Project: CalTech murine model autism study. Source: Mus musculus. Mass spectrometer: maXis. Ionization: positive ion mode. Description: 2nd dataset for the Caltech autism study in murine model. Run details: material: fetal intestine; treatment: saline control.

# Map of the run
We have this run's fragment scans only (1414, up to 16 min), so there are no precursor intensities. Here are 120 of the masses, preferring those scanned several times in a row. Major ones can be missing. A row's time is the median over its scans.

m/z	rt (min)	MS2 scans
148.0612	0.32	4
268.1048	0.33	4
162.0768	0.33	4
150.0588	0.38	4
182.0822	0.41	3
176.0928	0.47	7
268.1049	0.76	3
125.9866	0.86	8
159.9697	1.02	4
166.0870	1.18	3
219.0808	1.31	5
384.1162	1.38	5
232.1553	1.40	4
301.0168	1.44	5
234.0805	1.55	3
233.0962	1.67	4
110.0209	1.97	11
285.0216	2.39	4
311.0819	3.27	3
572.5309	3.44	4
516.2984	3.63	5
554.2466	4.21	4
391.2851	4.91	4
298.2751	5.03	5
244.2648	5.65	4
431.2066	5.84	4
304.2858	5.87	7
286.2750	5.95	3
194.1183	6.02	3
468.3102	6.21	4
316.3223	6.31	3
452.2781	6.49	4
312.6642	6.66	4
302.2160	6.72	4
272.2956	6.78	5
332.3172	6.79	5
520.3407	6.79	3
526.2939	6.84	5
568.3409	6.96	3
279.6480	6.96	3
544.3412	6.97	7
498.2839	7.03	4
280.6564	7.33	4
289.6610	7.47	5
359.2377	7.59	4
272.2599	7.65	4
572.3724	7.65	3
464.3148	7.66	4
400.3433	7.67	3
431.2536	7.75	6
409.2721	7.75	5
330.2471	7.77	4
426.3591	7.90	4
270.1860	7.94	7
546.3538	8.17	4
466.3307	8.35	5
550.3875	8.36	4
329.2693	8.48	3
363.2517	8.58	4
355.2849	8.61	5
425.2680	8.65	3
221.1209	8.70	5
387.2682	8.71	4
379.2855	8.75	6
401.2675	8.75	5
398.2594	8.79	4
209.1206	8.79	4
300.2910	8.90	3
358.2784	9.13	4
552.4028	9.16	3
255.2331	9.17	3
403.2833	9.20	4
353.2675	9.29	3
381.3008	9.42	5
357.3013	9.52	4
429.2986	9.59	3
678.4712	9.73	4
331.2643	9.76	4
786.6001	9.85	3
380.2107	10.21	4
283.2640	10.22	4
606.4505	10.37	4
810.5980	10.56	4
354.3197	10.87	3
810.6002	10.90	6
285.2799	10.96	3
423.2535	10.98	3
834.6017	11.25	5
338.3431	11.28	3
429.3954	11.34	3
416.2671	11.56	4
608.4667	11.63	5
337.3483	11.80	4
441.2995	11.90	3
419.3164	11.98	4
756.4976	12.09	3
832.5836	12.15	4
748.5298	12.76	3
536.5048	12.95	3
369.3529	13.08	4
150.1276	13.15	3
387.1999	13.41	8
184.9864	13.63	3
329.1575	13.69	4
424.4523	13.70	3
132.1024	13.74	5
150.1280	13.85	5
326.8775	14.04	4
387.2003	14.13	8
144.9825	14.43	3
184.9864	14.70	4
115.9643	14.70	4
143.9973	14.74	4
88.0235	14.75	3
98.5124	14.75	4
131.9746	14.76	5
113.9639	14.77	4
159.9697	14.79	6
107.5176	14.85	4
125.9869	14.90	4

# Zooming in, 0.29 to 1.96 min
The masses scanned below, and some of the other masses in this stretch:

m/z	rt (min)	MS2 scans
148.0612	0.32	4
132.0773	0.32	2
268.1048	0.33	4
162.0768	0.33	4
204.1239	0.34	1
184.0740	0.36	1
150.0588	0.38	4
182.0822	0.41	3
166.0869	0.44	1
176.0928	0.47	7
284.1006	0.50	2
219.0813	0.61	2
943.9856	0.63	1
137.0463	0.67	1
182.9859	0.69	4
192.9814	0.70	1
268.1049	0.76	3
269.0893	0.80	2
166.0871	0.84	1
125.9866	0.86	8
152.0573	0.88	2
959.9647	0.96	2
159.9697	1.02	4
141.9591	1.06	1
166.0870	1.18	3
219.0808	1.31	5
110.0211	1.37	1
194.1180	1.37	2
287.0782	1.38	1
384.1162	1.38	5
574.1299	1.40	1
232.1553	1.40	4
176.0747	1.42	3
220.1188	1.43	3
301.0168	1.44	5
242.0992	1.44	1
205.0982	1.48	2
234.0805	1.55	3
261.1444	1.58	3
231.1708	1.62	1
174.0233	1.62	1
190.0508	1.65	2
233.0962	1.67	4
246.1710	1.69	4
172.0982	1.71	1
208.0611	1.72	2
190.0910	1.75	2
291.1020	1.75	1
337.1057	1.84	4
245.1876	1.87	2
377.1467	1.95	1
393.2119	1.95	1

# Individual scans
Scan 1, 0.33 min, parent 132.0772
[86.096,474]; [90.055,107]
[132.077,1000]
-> The ion is C4H10N3O2+.

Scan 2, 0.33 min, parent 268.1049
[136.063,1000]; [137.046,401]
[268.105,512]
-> Likely Adenosine, Nc1ncnc2c1ncn2C1OC(CO)C(O)C1O (C10H13N5O4, [M+H]+). Class: Purine nucleosides.
Ranked candidates for C10H13N5O4 [M+H]+:
84% Adenosine, Nc1ncnc2c1ncn2C1OC(CO)C(O)C1O
16% not listed
Fragment ions:
268.105 = precursor
137.046 = C5H5N4O+
136.063 = C5H6N5+ protonated adenine

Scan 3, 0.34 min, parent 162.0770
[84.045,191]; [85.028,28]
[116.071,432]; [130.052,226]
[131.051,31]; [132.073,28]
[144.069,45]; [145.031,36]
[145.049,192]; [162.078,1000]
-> Likely Glutamic acid gamma methyl ester, COC(=O)CCC(N)C(=O)O (C6H11NO4, [M+H]+). Class: Carboxylic acids and derivatives. A better scan would help confirm this.
Ranked candidates for C6H11NO4 [M+H]+:
80% Glutamic acid gamma methyl ester, COC(=O)CCC(N)C(=O)O
20% not listed
Fragment ions:
162.078 = precursor
116.071 = C5H10NO2+ (loss of CH2O2)
85.028 = C4H5O2+ (loss of C2H7NO2)
84.045 = C4H6NO+ (loss of C2H6O3)

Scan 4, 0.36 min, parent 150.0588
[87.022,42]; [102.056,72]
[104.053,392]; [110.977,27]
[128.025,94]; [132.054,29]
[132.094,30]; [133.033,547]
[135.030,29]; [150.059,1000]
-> Likely Methionine, CSCCC(N)C(=O)O (C5H11NO2S, [M+H]+). A better scan would help confirm this.
Ranked candidates for C5H11NO2S [M+H]+:
85% Methionine, CSCCC(N)C(=O)O
15% not listed
Fragment ions:
133.033 = C5H9O2S+ (loss of NH3)
104.053 = C4H10NS+ (loss of CH2O2)
102.056 = C4H8NO2+ (loss of CH4S)

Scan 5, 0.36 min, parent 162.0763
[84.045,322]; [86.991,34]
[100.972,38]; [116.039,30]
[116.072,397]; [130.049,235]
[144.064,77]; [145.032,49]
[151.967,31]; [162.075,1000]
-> Likely Glutamic acid gamma methyl ester, COC(=O)CCC(N)C(=O)O (C6H11NO4, [M+H]+). Class: Carboxylic acids and derivatives. A better scan would help confirm this.
Ranked candidates for C6H11NO4 [M+H]+:
80% Glutamic acid gamma methyl ester, COC(=O)CCC(N)C(=O)O
20% not listed
Fragment ions:
162.075 = precursor
116.072 = C5H10NO2+ (loss of CH2O2)
84.045 = C4H6NO+ (loss of C2H6O3)

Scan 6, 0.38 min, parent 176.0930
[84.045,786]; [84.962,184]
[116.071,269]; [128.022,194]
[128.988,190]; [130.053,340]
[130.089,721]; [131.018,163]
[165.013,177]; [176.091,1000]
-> The ion is C7H14NO4+. A better scan would help confirm this.

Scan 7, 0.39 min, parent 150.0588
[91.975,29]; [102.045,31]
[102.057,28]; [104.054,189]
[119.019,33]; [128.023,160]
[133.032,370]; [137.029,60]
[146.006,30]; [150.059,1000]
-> Likely Methionine, CSCCC(N)C(=O)O (C5H11NO2S, [M+H]+).
Ranked candidates for C5H11NO2S [M+H]+:
87% Methionine, CSCCC(N)C(=O)O
13% not listed
Fragment ions:
150.059 = precursor
133.032 = C5H9O2S+ (loss of NH3)
104.054 = C4H10NS+ (loss of CH2O2)

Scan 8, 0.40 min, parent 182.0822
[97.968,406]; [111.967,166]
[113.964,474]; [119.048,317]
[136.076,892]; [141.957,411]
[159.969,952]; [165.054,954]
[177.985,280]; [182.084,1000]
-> Neutral losses: CH2O2 to 136.076. No formula scored well. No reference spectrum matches.

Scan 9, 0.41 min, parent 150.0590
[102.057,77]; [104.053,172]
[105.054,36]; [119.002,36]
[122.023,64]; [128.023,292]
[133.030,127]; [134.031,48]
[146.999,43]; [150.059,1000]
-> The ion is C5H12NO2S+. A better scan would help confirm this.

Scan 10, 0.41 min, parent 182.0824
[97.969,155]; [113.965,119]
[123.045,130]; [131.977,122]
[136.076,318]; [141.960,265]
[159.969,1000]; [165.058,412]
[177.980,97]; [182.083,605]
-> Tentative composition C9H12NO3+. A better scan would help confirm this. Much of the strong signal is not assigned to this ion.

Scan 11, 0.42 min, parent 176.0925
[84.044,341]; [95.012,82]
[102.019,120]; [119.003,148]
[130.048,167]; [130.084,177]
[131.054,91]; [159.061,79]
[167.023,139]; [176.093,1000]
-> C7H14NO4+; most likely C7H13NO4 as [M+H]+. No structure assigned.

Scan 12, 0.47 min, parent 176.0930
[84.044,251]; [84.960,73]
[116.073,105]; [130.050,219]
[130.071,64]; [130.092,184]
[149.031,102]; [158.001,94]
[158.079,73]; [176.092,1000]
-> The ion is C7H14NO4+. A better scan would help confirm this.

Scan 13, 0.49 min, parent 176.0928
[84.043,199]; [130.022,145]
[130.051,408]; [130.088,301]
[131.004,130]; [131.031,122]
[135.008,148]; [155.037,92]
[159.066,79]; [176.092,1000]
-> Tentative composition C7H14NO4+.

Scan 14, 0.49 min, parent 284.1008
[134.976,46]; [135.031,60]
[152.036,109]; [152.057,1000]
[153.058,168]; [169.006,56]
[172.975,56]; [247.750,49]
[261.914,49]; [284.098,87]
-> C10H14N5O5+; most likely C10H13N5O5 as [M+H]+. No structure assigned. A better scan would help confirm this.
Fragment ions:
284.098 = precursor
152.057 = C5H6N5O+
135.031 = C5H3N4O+

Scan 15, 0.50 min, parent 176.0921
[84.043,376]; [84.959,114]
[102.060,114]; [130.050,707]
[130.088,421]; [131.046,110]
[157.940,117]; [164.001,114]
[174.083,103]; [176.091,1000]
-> Tentatively Poly(gamma-ethyl L-glutamate), CCOC(=O)CCC(N)C(=O)O (C7H13NO4, [M+H]+).

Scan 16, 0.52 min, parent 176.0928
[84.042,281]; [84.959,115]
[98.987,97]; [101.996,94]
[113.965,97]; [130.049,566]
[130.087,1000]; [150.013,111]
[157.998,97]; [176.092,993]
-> The ion is C7H14NO4+. A better scan would help confirm this.

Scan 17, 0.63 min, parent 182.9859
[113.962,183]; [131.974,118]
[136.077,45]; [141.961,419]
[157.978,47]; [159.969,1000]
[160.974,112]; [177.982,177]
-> Likely inorganic or metal-containing ion.

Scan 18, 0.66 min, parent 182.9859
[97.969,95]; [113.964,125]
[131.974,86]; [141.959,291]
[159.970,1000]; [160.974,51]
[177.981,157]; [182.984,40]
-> Likely inorganic or metal-containing ion.

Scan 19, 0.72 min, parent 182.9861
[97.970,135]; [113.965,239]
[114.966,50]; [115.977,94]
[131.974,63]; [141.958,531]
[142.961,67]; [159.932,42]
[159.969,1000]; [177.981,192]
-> Likely inorganic or metal-containing ion.

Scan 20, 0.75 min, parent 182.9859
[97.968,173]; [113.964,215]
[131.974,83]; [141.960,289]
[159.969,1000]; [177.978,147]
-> Likely inorganic or metal-containing ion.

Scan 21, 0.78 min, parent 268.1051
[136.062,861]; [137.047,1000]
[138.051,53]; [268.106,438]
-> Likely Adenosine, Nc1ncnc2c1ncn2C1OC(CO)C(O)C1O (C10H13N5O4, [M+H]+).
Ranked candidates for C10H13N5O4 [M+H]+:
80% Adenosine, Nc1ncnc2c1ncn2C1OC(CO)C(O)C1O
20% not listed
Fragment ions:
268.106 = precursor
137.047 = C5H5N4O+
136.062 = C5H6N5+ protonated adenine

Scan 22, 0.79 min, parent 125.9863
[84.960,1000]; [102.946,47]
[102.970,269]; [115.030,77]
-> Reads as calcium adduct ion (CaC3H4NO2+). A better scan would help confirm this.

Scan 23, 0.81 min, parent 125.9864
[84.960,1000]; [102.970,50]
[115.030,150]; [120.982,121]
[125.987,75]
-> Likely inorganic or metal-containing ion.

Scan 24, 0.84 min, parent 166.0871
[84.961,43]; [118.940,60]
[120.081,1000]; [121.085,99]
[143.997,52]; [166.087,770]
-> Likely Phenylalanine, NC(Cc1ccccc1)C(=O)O (C9H11NO2, [M+H]+). A better scan would help confirm this.
Ranked candidates for C9H11NO2 [M+H]+:
82% Phenylalanine, NC(Cc1ccccc1)C(=O)O
18% not listed
Fragment ions:
166.087 = precursor
120.081 = C8H10N+ phenylalanine immonium

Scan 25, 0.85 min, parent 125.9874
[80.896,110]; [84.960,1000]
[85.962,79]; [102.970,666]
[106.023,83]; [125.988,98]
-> Likely inorganic or metal-containing ion.

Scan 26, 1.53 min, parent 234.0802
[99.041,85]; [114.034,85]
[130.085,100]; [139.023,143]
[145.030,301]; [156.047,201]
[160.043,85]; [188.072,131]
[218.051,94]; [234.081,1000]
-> Tentative composition C9H16NO4S+. This spectrum alone may not be enough to confirm it.

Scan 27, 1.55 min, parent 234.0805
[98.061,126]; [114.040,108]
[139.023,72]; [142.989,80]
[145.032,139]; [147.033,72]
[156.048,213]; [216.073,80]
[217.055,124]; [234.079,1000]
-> Tentative composition C9H16NO4S+.

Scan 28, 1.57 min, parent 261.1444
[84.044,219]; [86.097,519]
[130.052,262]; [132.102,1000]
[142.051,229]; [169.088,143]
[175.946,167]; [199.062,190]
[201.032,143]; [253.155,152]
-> Neutral losses: C5H7NO3 to 132.102. Tentative formulas, best first: C11H21N2O5+ 0.59. If right, neutral C11H20N2O5, [M+H]+. If C11H21N2O5+: fragments: 132.102 C6H14NO2+, 86.097 C5H12N+, 84.044 C4H6NO+. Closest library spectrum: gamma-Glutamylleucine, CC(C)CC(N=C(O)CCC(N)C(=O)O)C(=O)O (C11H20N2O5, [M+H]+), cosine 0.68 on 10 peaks; too weak to name it.

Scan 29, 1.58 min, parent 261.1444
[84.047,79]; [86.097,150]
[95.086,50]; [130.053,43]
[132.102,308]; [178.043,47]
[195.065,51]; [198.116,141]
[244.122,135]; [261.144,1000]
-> Tentatively gamma-Glutamylleucine, CC(C)CC(NC(=O)CCC(N)C(=O)O)C(=O)O or a related isomer (C11H20N2O5, [M+H]+).

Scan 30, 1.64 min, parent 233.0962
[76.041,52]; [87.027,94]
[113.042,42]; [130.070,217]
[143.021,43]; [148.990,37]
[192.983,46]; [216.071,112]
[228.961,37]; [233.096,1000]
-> Tentative composition C9H17N2O3S+.

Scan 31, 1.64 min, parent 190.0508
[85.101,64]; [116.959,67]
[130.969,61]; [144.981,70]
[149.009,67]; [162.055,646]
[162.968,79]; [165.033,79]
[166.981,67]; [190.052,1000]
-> C10H8NO3+; most likely C10H7NO3 as [M+H]+. No structure assigned. A better scan would help confirm this.
Ranked candidates for C10H7NO3 [M+H]+:
12% Kynurenic acid, O=C(O)c1cc(=O)c2ccccc2[nH]1
88% not listed
Fragment ions:
190.052 = precursor
162.055 = C9H8NO2+ (loss of CO)

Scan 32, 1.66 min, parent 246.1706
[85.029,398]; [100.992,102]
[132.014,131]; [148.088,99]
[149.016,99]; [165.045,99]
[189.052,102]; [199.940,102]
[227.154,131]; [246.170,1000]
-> Tentative composition C12H24NO4+.

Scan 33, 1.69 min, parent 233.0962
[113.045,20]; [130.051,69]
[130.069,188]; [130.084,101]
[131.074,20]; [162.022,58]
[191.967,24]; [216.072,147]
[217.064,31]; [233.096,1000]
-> The ion is C9H17N2O3S+.

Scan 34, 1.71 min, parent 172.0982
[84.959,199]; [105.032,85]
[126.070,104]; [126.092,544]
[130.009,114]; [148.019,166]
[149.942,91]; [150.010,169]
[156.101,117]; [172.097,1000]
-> Neutral losses: CH2O2 to 126.092. By mass alone: 126.092 C7H12NO+. No formula scored well. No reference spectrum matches.

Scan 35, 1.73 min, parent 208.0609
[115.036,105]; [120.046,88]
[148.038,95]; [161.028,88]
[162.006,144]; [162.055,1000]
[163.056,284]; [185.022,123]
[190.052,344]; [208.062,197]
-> C10H10NO4+; most likely C10H9NO4 as [M+H]+. No structure assigned. A better scan would help confirm this.
Ranked candidates for C10H9NO4 [M+H]+:
7% 2-(6-hydroxy-2-oxo-1,3-dihydroindol-3-yl)acetic acid, O=C(O)CC1C(=O)Nc2cc(O)ccc21
6% 2-(7-hydroxy-2-oxo-1,3-dihydroindol-3-yl)acetic acid, O=C(O)CC1C(=O)Nc2c(O)cccc21
4% 2-(5-hydroxy-2-oxo-1,3-dihydroindol-3-yl)acetic acid, O=C(O)CC1C(=O)Nc2ccc(O)cc21 (in silico)
83% not listed
Fragment ions:
208.062 = precursor
162.055 = C9H8NO2+ (loss of CH2O2)

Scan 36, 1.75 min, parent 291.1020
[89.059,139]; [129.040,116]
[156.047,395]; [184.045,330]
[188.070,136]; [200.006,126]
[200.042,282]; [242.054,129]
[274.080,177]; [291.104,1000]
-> No formula scored well. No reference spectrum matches.

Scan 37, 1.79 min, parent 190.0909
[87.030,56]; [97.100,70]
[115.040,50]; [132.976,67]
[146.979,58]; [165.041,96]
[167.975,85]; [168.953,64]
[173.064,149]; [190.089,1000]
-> Tentative composition C8H16NO2S+. A better scan would help confirm this.

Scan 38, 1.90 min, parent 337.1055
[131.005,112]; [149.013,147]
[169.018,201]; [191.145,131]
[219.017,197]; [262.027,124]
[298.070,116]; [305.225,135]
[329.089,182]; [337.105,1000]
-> No formula scored well. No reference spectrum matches.

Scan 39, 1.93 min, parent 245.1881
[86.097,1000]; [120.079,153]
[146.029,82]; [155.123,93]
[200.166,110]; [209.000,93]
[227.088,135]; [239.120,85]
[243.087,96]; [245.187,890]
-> Neutral losses: CH3NO to 200.166. By mass alone: 86.097 C5H12N+. Commonly read as 86.097 (leucine or isoleucine immonium), though other structures fit. No formula scored well. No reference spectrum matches.

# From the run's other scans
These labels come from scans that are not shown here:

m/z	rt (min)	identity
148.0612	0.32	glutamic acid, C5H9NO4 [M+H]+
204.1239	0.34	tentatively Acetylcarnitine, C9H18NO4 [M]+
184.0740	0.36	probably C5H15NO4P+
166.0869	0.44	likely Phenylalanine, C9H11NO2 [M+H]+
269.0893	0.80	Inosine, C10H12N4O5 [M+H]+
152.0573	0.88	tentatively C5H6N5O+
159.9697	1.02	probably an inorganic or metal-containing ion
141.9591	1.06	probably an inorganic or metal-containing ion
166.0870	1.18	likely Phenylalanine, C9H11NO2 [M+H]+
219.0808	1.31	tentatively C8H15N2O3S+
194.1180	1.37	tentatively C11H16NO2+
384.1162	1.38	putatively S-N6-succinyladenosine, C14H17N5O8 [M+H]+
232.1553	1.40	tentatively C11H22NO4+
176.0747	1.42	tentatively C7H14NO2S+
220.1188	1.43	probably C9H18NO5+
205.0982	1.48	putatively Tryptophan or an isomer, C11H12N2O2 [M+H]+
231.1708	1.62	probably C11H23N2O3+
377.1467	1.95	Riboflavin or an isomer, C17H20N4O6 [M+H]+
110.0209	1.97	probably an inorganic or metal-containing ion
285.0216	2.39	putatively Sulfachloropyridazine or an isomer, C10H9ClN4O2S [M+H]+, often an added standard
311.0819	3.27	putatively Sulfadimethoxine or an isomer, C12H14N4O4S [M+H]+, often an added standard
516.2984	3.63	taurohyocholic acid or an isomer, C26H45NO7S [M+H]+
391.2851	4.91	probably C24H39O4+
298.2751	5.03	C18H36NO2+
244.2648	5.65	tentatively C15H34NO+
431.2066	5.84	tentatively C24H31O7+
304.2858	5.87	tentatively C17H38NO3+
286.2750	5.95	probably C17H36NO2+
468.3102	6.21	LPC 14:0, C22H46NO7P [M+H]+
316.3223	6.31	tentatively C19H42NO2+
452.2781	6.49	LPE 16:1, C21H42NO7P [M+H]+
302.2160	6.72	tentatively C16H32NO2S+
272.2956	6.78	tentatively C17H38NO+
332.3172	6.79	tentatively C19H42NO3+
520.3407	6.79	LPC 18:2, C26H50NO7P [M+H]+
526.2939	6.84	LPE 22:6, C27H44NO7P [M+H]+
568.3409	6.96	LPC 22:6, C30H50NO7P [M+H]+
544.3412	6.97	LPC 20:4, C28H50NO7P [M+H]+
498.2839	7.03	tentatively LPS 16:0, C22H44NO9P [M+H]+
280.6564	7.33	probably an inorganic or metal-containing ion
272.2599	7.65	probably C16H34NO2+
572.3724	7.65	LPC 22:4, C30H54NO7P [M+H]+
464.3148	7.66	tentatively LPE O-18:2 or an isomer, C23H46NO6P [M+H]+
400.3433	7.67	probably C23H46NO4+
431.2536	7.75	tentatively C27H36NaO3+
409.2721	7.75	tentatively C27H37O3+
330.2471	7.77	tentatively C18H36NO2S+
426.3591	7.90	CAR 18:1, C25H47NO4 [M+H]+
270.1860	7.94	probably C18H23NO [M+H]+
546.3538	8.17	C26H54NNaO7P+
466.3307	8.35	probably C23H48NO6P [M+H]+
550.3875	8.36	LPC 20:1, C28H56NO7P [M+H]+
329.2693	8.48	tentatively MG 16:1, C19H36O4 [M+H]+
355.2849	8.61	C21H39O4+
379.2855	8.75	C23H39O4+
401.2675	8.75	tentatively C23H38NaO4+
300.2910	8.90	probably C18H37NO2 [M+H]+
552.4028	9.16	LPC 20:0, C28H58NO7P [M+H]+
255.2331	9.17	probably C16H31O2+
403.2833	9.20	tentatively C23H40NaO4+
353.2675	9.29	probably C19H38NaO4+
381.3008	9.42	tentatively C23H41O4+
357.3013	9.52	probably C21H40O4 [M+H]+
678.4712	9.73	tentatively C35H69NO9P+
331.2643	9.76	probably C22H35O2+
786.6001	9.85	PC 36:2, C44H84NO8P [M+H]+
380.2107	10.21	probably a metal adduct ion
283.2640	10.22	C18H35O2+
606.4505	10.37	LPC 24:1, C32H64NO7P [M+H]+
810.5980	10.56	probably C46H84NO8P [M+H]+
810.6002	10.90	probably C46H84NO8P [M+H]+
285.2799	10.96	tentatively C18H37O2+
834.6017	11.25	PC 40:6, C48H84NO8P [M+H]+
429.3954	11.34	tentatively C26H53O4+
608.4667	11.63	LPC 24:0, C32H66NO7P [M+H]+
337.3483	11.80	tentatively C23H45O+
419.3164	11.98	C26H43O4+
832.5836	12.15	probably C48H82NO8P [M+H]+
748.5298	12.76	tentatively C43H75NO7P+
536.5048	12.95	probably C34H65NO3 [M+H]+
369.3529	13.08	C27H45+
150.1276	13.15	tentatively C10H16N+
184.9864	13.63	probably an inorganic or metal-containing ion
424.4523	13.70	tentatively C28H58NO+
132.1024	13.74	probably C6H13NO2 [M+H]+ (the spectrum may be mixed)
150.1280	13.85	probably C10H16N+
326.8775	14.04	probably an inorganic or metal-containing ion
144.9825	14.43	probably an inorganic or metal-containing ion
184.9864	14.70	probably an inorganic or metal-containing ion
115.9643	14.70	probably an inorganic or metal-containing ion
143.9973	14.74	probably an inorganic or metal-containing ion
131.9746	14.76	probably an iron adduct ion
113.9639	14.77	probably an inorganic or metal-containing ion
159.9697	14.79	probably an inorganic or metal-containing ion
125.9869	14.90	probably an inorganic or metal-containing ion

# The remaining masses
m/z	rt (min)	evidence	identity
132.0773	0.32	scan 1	probably C4H10N3O2+
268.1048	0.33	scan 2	likely Adenosine, C10H13N5O4 [M+H]+
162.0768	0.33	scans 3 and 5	likely Glutamic acid gamma methyl ester, C6H11NO4 [M+H]+
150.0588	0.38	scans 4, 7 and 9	likely Methionine, C5H11NO2S [M+H]+
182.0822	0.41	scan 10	tentatively C9H12NO3+ (the spectrum may be mixed)
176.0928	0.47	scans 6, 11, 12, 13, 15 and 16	tentatively Poly(gamma-ethyl L-glutamate), C7H13NO4 [M+H]+
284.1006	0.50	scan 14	probably C10H13N5O5 [M+H]+
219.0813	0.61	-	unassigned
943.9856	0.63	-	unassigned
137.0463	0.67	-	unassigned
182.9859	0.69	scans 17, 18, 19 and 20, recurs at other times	probably an inorganic or metal-containing ion (perhaps background, or a peak's tail)
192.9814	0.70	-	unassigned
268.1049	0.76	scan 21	likely Adenosine, C10H13N5O4 [M+H]+
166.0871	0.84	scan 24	likely Phenylalanine, C9H11NO2 [M+H]+
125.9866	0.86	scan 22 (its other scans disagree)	probably a calcium adduct ion
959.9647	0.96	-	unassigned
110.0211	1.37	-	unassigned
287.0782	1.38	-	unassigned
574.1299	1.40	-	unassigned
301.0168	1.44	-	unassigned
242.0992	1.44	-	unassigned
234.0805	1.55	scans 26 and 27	tentatively C9H16NO4S+
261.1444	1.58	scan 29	tentatively gamma-Glutamylleucine or an isomer, C11H20N2O5 [M+H]+
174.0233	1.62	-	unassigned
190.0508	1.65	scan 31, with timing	probably [M+H-H2O]+ of the molecule that gives 208.0611 (C10H9NO4)
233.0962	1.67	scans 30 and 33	tentatively C9H17N2O3S+
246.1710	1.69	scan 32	tentatively C12H24NO4+
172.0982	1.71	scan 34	unassigned
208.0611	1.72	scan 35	probably C10H9NO4 [M+H]+
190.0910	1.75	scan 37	tentatively C8H16NO2S+
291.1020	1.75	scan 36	unassigned
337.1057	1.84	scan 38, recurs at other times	unassigned (perhaps background, or a peak's tail)
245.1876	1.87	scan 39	unassigned
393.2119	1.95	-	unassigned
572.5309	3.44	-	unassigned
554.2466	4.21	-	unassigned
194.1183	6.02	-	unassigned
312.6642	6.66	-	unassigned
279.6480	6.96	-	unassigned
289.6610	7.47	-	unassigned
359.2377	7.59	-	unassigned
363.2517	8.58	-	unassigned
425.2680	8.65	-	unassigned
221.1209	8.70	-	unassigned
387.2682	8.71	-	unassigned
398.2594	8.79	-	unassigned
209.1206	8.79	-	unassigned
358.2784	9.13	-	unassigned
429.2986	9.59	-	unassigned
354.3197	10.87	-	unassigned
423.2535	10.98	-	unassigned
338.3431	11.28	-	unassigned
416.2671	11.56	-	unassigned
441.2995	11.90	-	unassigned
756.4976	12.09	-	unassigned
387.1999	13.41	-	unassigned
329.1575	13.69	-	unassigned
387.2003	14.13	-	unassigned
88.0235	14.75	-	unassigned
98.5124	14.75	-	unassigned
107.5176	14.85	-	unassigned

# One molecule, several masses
- At 1.72 min, 2 masses probably come from one molecule, C10H9NO4: 208.0611 [M+H]+ and 190.0508 [M+H-H2O]+.